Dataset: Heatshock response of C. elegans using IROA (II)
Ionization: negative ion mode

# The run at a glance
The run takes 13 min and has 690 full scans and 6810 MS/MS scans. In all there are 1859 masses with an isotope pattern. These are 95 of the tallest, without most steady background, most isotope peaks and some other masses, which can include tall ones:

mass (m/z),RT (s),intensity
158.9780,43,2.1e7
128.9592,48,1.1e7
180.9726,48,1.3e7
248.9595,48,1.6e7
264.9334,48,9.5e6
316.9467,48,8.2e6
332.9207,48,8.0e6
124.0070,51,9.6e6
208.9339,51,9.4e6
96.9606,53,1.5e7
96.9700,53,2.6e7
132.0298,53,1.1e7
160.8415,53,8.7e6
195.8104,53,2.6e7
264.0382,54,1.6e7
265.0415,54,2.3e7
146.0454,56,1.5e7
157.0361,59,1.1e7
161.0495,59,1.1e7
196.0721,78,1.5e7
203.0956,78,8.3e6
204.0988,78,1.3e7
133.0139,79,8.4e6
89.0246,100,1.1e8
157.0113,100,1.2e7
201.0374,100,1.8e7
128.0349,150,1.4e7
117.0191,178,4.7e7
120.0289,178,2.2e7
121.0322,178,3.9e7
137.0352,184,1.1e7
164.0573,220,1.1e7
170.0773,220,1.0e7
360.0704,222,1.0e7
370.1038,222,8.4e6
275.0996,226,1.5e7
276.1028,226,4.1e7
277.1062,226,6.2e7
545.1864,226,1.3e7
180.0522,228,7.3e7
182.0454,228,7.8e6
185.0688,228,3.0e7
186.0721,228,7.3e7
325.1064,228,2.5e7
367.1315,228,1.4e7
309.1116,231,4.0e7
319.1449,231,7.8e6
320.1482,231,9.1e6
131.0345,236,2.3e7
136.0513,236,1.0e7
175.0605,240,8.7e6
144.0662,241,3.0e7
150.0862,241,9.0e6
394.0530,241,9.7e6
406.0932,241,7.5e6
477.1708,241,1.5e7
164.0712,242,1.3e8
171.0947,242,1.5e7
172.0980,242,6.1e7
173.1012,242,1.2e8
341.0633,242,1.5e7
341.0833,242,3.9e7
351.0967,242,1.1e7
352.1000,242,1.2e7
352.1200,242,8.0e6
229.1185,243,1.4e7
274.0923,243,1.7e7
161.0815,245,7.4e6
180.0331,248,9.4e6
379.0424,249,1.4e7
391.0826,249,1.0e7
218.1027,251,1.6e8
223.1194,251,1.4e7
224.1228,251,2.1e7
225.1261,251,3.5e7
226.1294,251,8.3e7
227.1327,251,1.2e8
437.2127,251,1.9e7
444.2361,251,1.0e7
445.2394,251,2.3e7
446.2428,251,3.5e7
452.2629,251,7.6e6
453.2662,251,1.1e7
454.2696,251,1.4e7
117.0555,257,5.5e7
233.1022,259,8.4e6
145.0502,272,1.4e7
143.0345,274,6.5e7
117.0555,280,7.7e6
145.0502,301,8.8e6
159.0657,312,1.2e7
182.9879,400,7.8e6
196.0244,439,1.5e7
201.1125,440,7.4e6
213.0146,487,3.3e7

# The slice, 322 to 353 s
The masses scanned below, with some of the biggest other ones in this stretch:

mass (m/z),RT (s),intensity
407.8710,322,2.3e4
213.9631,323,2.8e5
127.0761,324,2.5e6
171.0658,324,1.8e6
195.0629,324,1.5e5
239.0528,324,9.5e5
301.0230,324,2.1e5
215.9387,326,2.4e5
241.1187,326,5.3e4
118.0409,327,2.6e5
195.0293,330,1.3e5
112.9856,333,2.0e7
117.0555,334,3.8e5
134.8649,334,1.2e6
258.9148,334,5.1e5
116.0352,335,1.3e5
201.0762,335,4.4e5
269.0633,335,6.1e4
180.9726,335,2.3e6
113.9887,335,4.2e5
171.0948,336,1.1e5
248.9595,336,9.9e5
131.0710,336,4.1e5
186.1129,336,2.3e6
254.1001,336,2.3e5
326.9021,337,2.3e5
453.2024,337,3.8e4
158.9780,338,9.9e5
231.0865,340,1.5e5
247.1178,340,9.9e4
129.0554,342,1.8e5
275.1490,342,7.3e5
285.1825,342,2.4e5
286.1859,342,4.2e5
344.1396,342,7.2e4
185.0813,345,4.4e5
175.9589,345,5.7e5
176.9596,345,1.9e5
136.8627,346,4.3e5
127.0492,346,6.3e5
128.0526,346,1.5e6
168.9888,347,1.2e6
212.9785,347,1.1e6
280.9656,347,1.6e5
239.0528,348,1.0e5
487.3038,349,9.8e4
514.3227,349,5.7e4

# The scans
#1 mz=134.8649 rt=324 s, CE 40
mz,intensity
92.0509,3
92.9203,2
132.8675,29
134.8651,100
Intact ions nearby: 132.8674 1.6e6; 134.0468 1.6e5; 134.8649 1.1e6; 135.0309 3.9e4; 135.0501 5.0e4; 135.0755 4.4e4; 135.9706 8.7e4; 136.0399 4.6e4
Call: Likely inorganic or metal-containing ion.

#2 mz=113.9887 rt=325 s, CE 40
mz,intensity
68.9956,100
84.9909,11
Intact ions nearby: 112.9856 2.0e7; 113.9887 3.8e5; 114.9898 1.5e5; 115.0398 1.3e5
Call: Likely Trifluoroacetic acid, O=C(O)C(F)(F)F (C2HF3O2, [M-H]-). What was isolated is the M+1 isotope of that ion.

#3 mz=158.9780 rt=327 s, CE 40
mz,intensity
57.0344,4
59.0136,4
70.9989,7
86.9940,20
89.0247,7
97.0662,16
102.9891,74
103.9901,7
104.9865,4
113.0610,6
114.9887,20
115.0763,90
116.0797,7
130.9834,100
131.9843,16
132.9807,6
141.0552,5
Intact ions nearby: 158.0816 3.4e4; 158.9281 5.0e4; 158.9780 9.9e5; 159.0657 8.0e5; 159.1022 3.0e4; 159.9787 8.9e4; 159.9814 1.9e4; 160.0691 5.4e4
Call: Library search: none. No formula scored well. Precursor loses CO to 130.9834, CO2 to 114.9887.

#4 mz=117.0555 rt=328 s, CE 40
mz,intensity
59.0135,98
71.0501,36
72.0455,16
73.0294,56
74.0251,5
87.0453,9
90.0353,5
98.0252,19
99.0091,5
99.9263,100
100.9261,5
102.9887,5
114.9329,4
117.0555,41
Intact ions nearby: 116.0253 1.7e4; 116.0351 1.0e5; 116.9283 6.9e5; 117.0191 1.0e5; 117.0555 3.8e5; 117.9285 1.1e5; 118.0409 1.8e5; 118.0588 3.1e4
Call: The ion is C5H9O3-. The spectrum may be mixed.
Assigned peaks:
  117.0555 precursor
  87.0453 C4H7O2- (loss of CH2O)
  73.0294 C3H5O2- (loss of C2H4O)
  71.0501 C4H7O- (loss of CH2O2)
  59.0135 C2H3O2- (loss of C3H6O)

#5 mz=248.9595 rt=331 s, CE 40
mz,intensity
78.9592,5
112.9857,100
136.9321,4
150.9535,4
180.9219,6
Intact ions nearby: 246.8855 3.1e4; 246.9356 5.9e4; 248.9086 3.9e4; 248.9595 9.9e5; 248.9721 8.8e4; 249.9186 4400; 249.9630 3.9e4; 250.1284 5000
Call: Likely inorganic or metal-containing ion.

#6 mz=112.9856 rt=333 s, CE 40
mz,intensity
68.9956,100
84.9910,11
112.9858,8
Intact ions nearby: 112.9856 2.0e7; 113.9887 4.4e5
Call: Likely formula C2HF3O2 ([M-H]-, ion C2F3O2-).
Assigned peaks:
  112.9858 precursor
  84.9910 CF3O- (loss of CO)
  68.9956 CF3- (loss of CO2)
Structure candidates for C2HF3O2 [M-H]-, most likely first:
  55% Trifluoroacetic acid, O=C(O)C(F)(F)F
  45% none of these

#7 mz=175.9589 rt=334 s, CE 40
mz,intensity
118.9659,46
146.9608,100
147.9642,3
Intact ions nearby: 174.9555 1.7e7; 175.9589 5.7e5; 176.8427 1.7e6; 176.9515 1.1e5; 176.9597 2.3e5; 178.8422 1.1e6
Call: Likely inorganic or metal-containing ion.

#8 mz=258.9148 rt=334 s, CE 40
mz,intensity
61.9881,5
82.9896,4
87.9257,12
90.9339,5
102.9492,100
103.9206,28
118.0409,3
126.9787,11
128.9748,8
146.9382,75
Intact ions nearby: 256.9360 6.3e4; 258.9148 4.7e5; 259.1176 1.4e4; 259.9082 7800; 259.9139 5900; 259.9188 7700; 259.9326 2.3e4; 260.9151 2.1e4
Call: Likely inorganic or metal-containing ion.

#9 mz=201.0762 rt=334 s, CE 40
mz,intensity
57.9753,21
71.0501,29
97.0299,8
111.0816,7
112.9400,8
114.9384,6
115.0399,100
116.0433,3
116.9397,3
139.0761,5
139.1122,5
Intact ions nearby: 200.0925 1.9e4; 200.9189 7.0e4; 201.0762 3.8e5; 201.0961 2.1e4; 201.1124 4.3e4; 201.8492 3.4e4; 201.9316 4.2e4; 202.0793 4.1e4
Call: The ion is C9H13O5-.
Assigned peaks:
  139.0761 C8H11O2- (loss of CH2O3)
  115.0399 C5H7O3- (loss of C4H6O2)
  111.0816 C7H11O- (loss of C2H2O4)
  97.0299 C5H5O2- (loss of C4H8O3)
  71.0501 C4H7O- (loss of C5H6O4)

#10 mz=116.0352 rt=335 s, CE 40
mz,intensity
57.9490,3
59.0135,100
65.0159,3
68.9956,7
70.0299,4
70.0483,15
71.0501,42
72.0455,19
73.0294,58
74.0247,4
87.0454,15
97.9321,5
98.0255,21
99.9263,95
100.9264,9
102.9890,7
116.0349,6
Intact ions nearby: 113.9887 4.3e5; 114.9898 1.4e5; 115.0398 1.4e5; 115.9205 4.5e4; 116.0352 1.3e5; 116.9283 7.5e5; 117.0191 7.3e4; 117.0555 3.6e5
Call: Likely formula C4H7NO3 ([M-H]-, ion C4H6NO3-).
Assigned peaks:
  116.0349 precursor
  98.0255 C4H4NO2- (loss of H2O)
  74.0247 C2H4NO2- (loss of C2H2O)
  73.0294 C3H5O2- (loss of HNCO)
  72.0455 C3H6NO- (loss of CO2)
  70.0299 C3H4NO- (loss of CH2O2)
  59.0135 C2H3O2- (loss of C2H3NO)
Structure candidates for C4H7NO3 [M-H]-, most likely first:
  30% Succinamic acid, NC(=O)CCC(=O)O
  5% 4-hydroxy-5-methyl-1,3-oxazolidin-2-one, CC1OC(=O)NC1O
  65% none of these

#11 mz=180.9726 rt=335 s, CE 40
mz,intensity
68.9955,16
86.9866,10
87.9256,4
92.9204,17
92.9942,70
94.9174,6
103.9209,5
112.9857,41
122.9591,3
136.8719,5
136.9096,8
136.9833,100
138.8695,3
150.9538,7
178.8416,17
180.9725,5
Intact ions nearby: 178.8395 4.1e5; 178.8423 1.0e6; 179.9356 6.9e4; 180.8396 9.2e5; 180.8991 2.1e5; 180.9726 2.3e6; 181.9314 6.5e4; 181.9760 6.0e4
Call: Likely Trifluoroacetic acid, O=C(O)C(F)(F)F (C2HF3O2, [M-H+HCOONa]-). Another ion of the same compound would help confirm this.
Assigned peaks:
  180.9725 precursor
  136.9833 C2HF3NaO2- (loss of CO2)
  112.9857 C2F3O2- (loss of CHNaO2)
  86.9866 CHFNaO2- (loss of C2F2O2)
  68.9955 CF3- (loss of C2HNaO4)

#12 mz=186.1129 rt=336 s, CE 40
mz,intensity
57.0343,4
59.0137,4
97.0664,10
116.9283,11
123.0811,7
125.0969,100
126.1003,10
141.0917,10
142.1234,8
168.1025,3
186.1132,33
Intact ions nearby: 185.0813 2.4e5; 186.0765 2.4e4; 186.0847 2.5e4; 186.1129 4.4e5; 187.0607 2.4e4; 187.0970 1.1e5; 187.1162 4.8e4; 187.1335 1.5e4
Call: The ion is C9H16NO3-.
Assigned peaks:
  186.1132 precursor
  142.1234 C8H16NO- (loss of CO2)
  141.0917 C8H13O2- (loss of CH3NO)
  125.0969 C8H13O- (loss of CH3NO2)
  123.0811 C8H11O- (loss of CH5NO2)
  97.0664 C6H9O- (loss of C3H7NO2)

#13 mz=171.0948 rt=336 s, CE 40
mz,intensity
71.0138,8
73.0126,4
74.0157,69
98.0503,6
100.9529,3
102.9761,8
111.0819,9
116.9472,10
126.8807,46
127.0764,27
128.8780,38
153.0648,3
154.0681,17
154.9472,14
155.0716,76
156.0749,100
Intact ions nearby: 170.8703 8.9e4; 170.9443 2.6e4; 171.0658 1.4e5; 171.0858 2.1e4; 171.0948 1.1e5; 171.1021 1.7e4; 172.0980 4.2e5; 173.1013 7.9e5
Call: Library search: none. No formula scored well. The spectrum may be mixed.

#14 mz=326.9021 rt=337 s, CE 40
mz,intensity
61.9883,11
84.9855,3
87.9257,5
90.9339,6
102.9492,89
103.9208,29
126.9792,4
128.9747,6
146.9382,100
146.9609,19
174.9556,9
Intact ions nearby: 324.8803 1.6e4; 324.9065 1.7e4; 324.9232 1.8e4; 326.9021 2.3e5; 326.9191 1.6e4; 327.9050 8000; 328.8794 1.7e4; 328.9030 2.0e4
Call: Likely inorganic or metal-containing ion.

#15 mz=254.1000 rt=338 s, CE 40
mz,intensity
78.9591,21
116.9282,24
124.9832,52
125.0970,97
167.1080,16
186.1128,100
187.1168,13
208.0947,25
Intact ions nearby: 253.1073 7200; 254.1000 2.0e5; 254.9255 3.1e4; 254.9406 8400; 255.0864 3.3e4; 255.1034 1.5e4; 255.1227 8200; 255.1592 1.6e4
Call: The ion is C10H17NNaO5-. Another ion of the same compound would help confirm this.
Assigned peaks:
  208.0947 C9H15NNaO3- (loss of CH2O2)
  186.1128 C9H16NO3- (loss of CHNaO2)
  167.1080 C10H15O2- (loss of H2NNaO3)
  125.0970 C8H13O- (loss of C2H4NNaO4)

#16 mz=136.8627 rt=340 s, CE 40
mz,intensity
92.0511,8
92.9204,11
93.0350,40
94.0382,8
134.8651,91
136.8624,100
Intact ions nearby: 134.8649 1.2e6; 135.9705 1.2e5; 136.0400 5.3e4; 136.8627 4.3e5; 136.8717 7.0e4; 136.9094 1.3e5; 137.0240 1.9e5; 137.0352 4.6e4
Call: Likely inorganic or metal-containing ion. A better scan would help confirm this. The spectrum may be mixed.

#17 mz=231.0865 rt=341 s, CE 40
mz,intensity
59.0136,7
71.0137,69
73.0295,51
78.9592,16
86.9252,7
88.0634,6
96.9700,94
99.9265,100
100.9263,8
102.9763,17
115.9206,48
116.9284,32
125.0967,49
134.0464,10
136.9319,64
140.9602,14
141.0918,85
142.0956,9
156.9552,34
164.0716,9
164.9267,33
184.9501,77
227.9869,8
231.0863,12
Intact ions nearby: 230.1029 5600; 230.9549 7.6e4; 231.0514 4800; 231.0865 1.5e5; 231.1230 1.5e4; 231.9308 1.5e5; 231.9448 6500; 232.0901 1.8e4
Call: The ion is C10H15O6-. Another ion of the same compound would help confirm this. Some main peaks are unassigned, so the spectrum may be mixed.

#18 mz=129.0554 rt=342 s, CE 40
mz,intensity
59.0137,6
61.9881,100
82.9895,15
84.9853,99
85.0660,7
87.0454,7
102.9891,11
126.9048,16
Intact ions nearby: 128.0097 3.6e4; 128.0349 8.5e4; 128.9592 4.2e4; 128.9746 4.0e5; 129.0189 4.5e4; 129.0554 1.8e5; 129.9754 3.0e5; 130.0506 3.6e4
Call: The ion is C6H9O3-. Some main peaks are unassigned, so the spectrum may be mixed. The spectrum may be mixed.

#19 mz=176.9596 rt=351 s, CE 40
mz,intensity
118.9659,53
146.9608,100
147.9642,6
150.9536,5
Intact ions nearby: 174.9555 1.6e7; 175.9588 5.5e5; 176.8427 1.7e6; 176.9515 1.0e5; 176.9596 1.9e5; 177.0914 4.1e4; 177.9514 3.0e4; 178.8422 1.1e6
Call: Likely inorganic or metal-containing ion. The spectrum may be mixed.

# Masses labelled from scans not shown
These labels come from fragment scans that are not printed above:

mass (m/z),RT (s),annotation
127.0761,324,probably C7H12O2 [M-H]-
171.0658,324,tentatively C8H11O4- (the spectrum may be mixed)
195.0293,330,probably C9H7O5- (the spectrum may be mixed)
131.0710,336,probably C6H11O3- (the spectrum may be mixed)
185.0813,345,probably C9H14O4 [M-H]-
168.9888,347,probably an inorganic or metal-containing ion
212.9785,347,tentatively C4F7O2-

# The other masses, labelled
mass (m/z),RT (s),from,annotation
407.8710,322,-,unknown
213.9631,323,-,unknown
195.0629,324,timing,probably [M-H+HCOONa]- of the molecule that gives 127.0761 (C7H12O2)
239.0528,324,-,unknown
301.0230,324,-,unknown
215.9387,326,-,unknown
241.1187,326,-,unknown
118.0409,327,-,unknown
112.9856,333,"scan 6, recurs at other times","probably C2HF3O2 [M-H]- (perhaps background, or a peak's tail)"
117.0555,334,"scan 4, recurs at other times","C5H9O3- (the spectrum may be mixed) (perhaps background, or a peak's tail)"
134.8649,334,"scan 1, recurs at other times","probably an inorganic or metal-containing ion (perhaps background, or a peak's tail)"
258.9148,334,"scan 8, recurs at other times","probably an inorganic or metal-containing ion (perhaps background, or a peak's tail)"
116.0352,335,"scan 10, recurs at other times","probably C4H7NO3 [M-H]- (perhaps background, or a peak's tail)"
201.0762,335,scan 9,C9H13O5-
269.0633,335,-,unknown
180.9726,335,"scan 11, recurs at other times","likely Trifluoroacetic acid, C2HF3O2 [M-H+HCOONa]-, usually a lab contaminant (perhaps background, or a peak's tail)"
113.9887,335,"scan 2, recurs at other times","perhaps an isotope peak of C2F3O2- (perhaps background, or a peak's tail)"
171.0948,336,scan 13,unknown
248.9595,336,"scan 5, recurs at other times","probably an inorganic or metal-containing ion (perhaps background, or a peak's tail)"
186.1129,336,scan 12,C9H16NO3-
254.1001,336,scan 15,probably C10H17NNaO5-
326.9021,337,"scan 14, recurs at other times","probably an inorganic or metal-containing ion (perhaps background, or a peak's tail)"
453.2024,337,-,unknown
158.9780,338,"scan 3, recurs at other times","unknown (perhaps background, or a peak's tail)"
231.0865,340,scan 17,probably C10H15O6- (the spectrum may be mixed)
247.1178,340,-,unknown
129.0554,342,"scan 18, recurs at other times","probably C6H9O3- (the spectrum may be mixed) (perhaps background, or a peak's tail)"
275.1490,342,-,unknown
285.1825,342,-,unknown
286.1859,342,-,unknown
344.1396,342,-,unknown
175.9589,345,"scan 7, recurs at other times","probably an inorganic or metal-containing ion (perhaps background, or a peak's tail)"
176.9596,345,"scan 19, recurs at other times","probably an inorganic or metal-containing ion (perhaps background, or a peak's tail)"
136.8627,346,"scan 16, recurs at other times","probably an inorganic or metal-containing ion (perhaps background, or a peak's tail)"
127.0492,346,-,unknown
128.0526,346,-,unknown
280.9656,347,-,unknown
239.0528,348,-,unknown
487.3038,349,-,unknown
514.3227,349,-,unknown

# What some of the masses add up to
- At 324 s, 2 masses probably come from one molecule, C7H12O2: 127.0761 [M-H]- and 195.0629 [M-H+HCOONa]-.